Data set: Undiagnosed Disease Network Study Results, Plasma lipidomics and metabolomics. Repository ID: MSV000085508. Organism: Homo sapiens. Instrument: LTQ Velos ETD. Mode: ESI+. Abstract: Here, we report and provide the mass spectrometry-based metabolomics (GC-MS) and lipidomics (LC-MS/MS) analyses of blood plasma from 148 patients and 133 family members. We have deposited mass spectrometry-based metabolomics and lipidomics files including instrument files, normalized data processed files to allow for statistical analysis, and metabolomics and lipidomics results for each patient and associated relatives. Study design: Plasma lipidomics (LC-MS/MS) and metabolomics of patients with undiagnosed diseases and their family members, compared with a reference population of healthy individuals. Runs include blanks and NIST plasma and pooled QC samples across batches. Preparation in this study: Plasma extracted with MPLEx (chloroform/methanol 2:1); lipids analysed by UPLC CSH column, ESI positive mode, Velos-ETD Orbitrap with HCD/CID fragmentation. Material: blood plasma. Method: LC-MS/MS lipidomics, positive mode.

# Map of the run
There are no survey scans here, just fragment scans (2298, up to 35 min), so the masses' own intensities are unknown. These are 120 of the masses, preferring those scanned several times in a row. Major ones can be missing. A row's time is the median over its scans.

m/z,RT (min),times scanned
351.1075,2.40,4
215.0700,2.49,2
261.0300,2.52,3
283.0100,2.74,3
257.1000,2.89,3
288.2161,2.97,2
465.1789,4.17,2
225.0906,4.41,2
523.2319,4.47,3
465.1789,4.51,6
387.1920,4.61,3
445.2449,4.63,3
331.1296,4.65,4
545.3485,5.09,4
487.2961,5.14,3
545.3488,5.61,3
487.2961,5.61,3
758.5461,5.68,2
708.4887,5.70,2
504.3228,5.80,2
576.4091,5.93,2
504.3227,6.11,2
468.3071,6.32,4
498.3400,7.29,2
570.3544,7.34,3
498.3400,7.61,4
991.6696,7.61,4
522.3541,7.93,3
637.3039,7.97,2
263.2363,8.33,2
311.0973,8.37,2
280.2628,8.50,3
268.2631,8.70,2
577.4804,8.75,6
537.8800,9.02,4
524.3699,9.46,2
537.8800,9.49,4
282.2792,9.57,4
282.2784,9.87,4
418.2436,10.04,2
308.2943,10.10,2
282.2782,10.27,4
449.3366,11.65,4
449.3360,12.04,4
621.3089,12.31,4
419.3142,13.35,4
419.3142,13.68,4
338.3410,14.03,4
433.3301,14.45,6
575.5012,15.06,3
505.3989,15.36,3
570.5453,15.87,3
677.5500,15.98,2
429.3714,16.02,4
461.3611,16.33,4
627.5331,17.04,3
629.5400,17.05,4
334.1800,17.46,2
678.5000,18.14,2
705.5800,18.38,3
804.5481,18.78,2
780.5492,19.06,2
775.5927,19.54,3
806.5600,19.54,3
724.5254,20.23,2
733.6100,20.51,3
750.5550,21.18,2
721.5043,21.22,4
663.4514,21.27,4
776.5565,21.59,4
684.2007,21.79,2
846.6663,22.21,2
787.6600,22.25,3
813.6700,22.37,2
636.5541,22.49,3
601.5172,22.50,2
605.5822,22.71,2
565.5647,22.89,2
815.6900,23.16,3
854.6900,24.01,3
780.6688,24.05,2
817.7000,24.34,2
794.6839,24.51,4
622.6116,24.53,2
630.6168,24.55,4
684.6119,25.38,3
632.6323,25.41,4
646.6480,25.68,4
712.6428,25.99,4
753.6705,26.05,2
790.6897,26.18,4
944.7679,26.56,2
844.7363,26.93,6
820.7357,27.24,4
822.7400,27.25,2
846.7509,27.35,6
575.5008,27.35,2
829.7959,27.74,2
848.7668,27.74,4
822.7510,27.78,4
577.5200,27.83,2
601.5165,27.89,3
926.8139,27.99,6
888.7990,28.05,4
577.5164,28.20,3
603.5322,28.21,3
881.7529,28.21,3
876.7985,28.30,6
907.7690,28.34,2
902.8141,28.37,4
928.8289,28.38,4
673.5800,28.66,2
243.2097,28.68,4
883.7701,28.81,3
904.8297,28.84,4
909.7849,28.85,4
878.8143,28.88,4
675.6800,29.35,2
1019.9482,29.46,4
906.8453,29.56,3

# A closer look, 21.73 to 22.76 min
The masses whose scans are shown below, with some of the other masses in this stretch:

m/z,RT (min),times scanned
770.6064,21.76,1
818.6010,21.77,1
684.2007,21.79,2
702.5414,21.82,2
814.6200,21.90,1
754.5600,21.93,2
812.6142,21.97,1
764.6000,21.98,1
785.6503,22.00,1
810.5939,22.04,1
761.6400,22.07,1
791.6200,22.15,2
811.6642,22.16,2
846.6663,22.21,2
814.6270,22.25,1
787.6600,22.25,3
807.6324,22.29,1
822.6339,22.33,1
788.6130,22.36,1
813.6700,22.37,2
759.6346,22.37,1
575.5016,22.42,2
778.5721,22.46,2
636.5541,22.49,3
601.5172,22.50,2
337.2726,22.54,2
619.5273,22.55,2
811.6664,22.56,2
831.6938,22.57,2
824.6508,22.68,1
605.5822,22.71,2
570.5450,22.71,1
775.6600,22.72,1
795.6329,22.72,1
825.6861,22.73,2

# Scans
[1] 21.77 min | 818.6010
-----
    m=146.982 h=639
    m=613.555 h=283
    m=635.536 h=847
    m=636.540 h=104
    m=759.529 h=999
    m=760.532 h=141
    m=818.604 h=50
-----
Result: Assigned product ions: 759.529 C43H77NaO7P+, 613.555 C41H73O3+, 146.982 C2H5NaO4P+. Likely formula C46H86NO7P ([M+Na]+, ion C46H86NNaO7P+).

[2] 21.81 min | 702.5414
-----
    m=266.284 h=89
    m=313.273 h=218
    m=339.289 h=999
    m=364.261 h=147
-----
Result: Assigned ions: 364.261 C18H39NO4P+, 339.289 C21H39O3+, 313.273 C19H37O3+, 266.284 C18H36N+. Likely formula C39H76NO7P ([M+H]+, ion C39H77NO7P+). Likely class: Glycerophospholipids.

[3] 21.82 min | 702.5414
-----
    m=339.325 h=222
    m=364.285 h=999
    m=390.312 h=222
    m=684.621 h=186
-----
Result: Best ion formula, uncertain: C39H77NO7P+. This scan alone may not settle the call.

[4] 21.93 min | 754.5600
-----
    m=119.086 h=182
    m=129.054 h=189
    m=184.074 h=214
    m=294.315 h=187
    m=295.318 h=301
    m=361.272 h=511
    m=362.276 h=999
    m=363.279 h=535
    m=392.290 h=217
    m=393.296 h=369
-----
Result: Small ions: 129.054 C6H9O3+, 119.086 C9H11+.

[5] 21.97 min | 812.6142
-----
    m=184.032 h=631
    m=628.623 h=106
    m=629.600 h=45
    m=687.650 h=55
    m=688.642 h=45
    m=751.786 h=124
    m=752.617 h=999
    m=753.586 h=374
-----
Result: Best ion formula, uncertain: C46H87NO8P+. This scan alone may not settle the call.

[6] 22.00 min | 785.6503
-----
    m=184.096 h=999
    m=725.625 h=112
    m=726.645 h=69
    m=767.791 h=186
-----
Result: Likely the lipid SM 40:2;O2 (C45H89N2O6P, [M+H]+).

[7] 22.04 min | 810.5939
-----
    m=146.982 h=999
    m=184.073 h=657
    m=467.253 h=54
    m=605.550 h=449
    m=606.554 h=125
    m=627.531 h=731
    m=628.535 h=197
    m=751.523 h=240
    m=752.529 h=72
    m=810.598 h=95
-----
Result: Mass differences fit C3H9N to 751.523. Ion formula C44H86NNaO8P+; adduct and structure open. This scan alone may not settle the call.

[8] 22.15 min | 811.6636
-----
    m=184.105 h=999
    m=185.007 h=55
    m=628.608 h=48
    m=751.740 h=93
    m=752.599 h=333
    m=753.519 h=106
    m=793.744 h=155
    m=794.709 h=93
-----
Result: Ion formula C47H92N2O6P+; adduct and structure open. This scan alone may not settle the call. Some main peaks are unassigned, so the spectrum may be mixed.

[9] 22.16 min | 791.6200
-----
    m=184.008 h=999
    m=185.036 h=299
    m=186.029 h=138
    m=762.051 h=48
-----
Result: Best ion formula, uncertain: C47H84NO8+. The selected precursor is its M+1 isotope peak.

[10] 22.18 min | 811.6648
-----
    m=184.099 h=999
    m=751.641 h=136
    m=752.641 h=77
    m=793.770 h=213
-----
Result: Likely the lipid SM 42:3;O2 (C47H91N2O6P, [M+H]+). This scan alone may not settle the call.

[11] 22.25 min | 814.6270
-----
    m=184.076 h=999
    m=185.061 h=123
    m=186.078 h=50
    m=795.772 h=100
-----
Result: Likely formula C46H88NO8P ([M+H]+, ion C46H89NO8P+).

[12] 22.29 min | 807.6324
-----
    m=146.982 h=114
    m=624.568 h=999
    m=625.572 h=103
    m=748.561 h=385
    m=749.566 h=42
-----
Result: Mass differences fit C3H9N to 748.561. Assigned ions: 748.561 C42H80NNaO6P+, 146.982 C2H5NaO4P+. A weak lead: SM 40:2;O2, C45H89N2O6P, [M+Na]+.

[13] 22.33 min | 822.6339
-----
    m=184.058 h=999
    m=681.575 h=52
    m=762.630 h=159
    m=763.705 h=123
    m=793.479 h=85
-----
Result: Best ion formula, uncertain: C48H89NO7P+. This scan alone may not settle the call.

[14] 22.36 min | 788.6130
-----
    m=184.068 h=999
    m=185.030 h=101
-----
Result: Ion formula C44H87NO8P+; adduct and structure open. Some main peaks are unassigned, so the spectrum may be mixed.

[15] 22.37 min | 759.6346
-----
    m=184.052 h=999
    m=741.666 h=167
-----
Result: A weak lead: PE-Cer 41:1;O2, C43H87N2O6P, [M+H]+.

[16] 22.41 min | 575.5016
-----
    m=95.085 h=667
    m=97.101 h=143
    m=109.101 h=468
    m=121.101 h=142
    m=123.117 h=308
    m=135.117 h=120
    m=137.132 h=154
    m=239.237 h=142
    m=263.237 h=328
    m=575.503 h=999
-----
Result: Assigned ions: 263.237 C18H31O+, 137.132 C10H17+, 123.117 C9H15+, 109.101 C8H13+, 97.101 C7H13+, 95.085 C7H11+. Ion formula C37H67O4+; adduct and structure open.

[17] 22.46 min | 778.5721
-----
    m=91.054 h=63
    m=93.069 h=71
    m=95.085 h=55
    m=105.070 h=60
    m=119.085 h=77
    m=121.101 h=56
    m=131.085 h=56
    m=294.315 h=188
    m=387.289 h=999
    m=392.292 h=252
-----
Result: Fragment formulas: 392.292 C20H43NO4P+, 387.289 C25H39O3+, 294.315 C20H40N+, 119.085 C9H11+, 93.069 C7H9+, 91.054 C7H7+. Ion formula C45H81NO7P+; adduct and structure open. Likely class: Glycerophospholipids.

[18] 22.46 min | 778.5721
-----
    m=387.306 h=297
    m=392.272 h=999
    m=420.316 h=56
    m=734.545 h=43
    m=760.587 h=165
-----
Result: Best ion formula, uncertain: C45H81NO7P+.

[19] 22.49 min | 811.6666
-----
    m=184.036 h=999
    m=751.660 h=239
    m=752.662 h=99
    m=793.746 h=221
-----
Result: Likely the lipid SM 42:3;O2 (C47H91N2O6P, [M+H]+). This scan alone may not settle the call.

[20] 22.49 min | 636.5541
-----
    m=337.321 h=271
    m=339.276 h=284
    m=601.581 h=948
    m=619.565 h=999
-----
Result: Best ion formula, uncertain: C39H74NO5+. This scan alone may not settle the call. Some main peaks are unassigned, so the spectrum may be mixed.

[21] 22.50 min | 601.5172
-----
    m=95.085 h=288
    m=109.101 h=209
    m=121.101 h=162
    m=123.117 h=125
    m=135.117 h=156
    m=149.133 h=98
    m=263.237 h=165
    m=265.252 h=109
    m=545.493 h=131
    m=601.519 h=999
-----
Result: Assigned product ions: 263.237 C18H31O+, 109.101 C8H13+, 95.085 C7H11+. Best ion formula, uncertain: C39H69O4+.

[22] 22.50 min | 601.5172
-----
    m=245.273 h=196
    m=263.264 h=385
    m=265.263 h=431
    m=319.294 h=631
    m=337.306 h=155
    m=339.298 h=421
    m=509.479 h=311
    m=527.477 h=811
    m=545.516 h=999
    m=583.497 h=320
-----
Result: Best ion formula, uncertain: C39H69O4+. This scan alone may not settle the call.

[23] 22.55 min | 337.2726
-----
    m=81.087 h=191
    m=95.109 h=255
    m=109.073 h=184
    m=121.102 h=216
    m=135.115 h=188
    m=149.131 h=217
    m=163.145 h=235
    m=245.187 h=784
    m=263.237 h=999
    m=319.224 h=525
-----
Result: Ion formula C21H37O3+; adduct and structure open.

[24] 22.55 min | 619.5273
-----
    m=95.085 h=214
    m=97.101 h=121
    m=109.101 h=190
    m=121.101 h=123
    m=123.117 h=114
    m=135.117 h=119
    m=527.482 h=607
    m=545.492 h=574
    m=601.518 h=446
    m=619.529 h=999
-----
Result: Mass differences fit H2O to 601.518. Peaks explained: 601.518 C39H69O4+, 545.492 C36H65O3+, 527.482 C36H63O2+, 95.085 C7H11+. Likely formula C39H70O5 ([M+H]+, ion C39H71O5+).

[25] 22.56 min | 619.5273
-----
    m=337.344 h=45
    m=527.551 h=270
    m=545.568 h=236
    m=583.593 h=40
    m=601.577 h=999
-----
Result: Reads as inorganic or metal-containing ion.

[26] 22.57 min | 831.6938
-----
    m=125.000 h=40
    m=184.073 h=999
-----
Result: Fragment formulas: 184.073 C5H15NO4P+, 125.000 C2H6O4P+. Likely formula C47H95N2O7P ([M+H]+, ion C47H96N2O7P+).

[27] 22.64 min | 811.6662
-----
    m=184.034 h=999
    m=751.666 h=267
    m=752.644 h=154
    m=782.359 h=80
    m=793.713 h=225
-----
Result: Best ion formula, uncertain: C47H92N2O6P+. This scan alone may not settle the call. Some main peaks are unassigned, so the spectrum may be mixed.

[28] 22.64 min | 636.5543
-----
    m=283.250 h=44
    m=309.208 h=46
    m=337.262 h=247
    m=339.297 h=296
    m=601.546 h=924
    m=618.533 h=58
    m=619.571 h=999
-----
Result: Comes out with scan 24, and the two masses fit one molecule, C39H70O5, as [M+H]+ there and [M+NH4]+ here. That would make the ion C39H74NO5+.

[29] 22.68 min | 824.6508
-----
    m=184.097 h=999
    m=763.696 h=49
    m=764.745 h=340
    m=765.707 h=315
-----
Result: Likely the lipid PC 40:2 (C48H92NO8P, [M+H-H2O]+).

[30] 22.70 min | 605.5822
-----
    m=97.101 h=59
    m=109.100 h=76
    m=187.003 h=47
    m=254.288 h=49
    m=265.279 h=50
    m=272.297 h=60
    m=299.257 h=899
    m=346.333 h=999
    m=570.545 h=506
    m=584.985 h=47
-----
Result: Reads as inorganic or metal-containing ion. This scan alone may not settle the call.

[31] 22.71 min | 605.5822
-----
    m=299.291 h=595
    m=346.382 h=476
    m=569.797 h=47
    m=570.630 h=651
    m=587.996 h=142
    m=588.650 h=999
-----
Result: Reads as inorganic or metal-containing ion.

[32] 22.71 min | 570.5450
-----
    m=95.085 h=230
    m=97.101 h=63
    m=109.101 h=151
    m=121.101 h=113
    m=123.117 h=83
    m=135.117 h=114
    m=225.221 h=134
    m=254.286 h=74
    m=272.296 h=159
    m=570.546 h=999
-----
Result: Small ions: 135.117 C10H15+, 123.117 C9H15+, 121.101 C9H13+, 109.101 C8H13+, 95.085 C7H11+.

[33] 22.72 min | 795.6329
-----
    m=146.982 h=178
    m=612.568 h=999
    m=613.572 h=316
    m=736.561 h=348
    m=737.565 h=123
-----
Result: Mass differences fit C3H9N to 736.561. Assigned ions: 736.561 C41H80NNaO6P+, 146.982 C2H5NaO4P+. Likely formula C44H89N2O6P ([M+Na]+, ion C44H89N2NaO6P+).

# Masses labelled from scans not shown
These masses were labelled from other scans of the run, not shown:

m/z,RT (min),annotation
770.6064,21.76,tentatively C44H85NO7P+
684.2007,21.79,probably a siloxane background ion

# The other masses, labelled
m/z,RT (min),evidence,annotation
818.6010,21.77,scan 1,probably C46H86NO7P [M+Na]+
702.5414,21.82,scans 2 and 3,probably C39H76NO7P [M+H]+
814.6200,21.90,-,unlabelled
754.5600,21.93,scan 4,unlabelled
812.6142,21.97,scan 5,tentatively C46H87NO8P+
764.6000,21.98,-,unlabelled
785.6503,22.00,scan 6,"likely SM 40:2;O2, C45H89N2O6P [M+H]+"
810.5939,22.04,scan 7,probably C44H86NNaO8P+
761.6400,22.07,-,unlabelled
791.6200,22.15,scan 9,perhaps an isotope peak of C47H84NO8+
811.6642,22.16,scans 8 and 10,"likely SM 42:3;O2, C47H91N2O6P [M+H]+"
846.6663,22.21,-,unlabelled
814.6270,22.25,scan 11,probably C46H88NO8P [M+H]+
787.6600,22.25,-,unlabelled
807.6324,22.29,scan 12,"tentatively SM 40:2;O2, C45H89N2O6P [M+Na]+"
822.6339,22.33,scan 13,tentatively C48H89NO7P+
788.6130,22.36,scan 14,probably C44H87NO8P+ (the spectrum may be mixed)
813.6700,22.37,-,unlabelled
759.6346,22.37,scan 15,"tentatively PE-Cer 41:1;O2, C43H87N2O6P [M+H]+"
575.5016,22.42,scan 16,C37H67O4+
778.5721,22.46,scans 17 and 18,C45H81NO7P+
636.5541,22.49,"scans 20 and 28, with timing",probably [M+NH4]+ of the molecule that gives 619.5273 (C39H70O5)
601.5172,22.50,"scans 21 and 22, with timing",probably [M+H-H2O]+ of the molecule that gives 619.5273 (C39H70O5)
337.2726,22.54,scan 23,probably C21H37O3+
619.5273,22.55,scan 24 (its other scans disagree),probably C39H70O5 [M+H]+
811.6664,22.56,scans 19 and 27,"likely SM 42:3;O2, C47H91N2O6P [M+H]+"
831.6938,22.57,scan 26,probably C47H95N2O7P [M+H]+
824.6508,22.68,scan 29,"likely PC 40:2, C48H92NO8P [M+H-H2O]+"
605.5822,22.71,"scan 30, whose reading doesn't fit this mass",unlabelled
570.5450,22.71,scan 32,unlabelled
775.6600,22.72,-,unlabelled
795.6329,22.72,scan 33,probably C44H89N2O6P [M+Na]+
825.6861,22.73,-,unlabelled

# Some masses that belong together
- At 22.55 min, 3 masses probably come from one molecule, C39H70O5: 619.5273 [M+H]+, 636.5541 [M+NH4]+ and 601.5172 [M+H-H2O]+.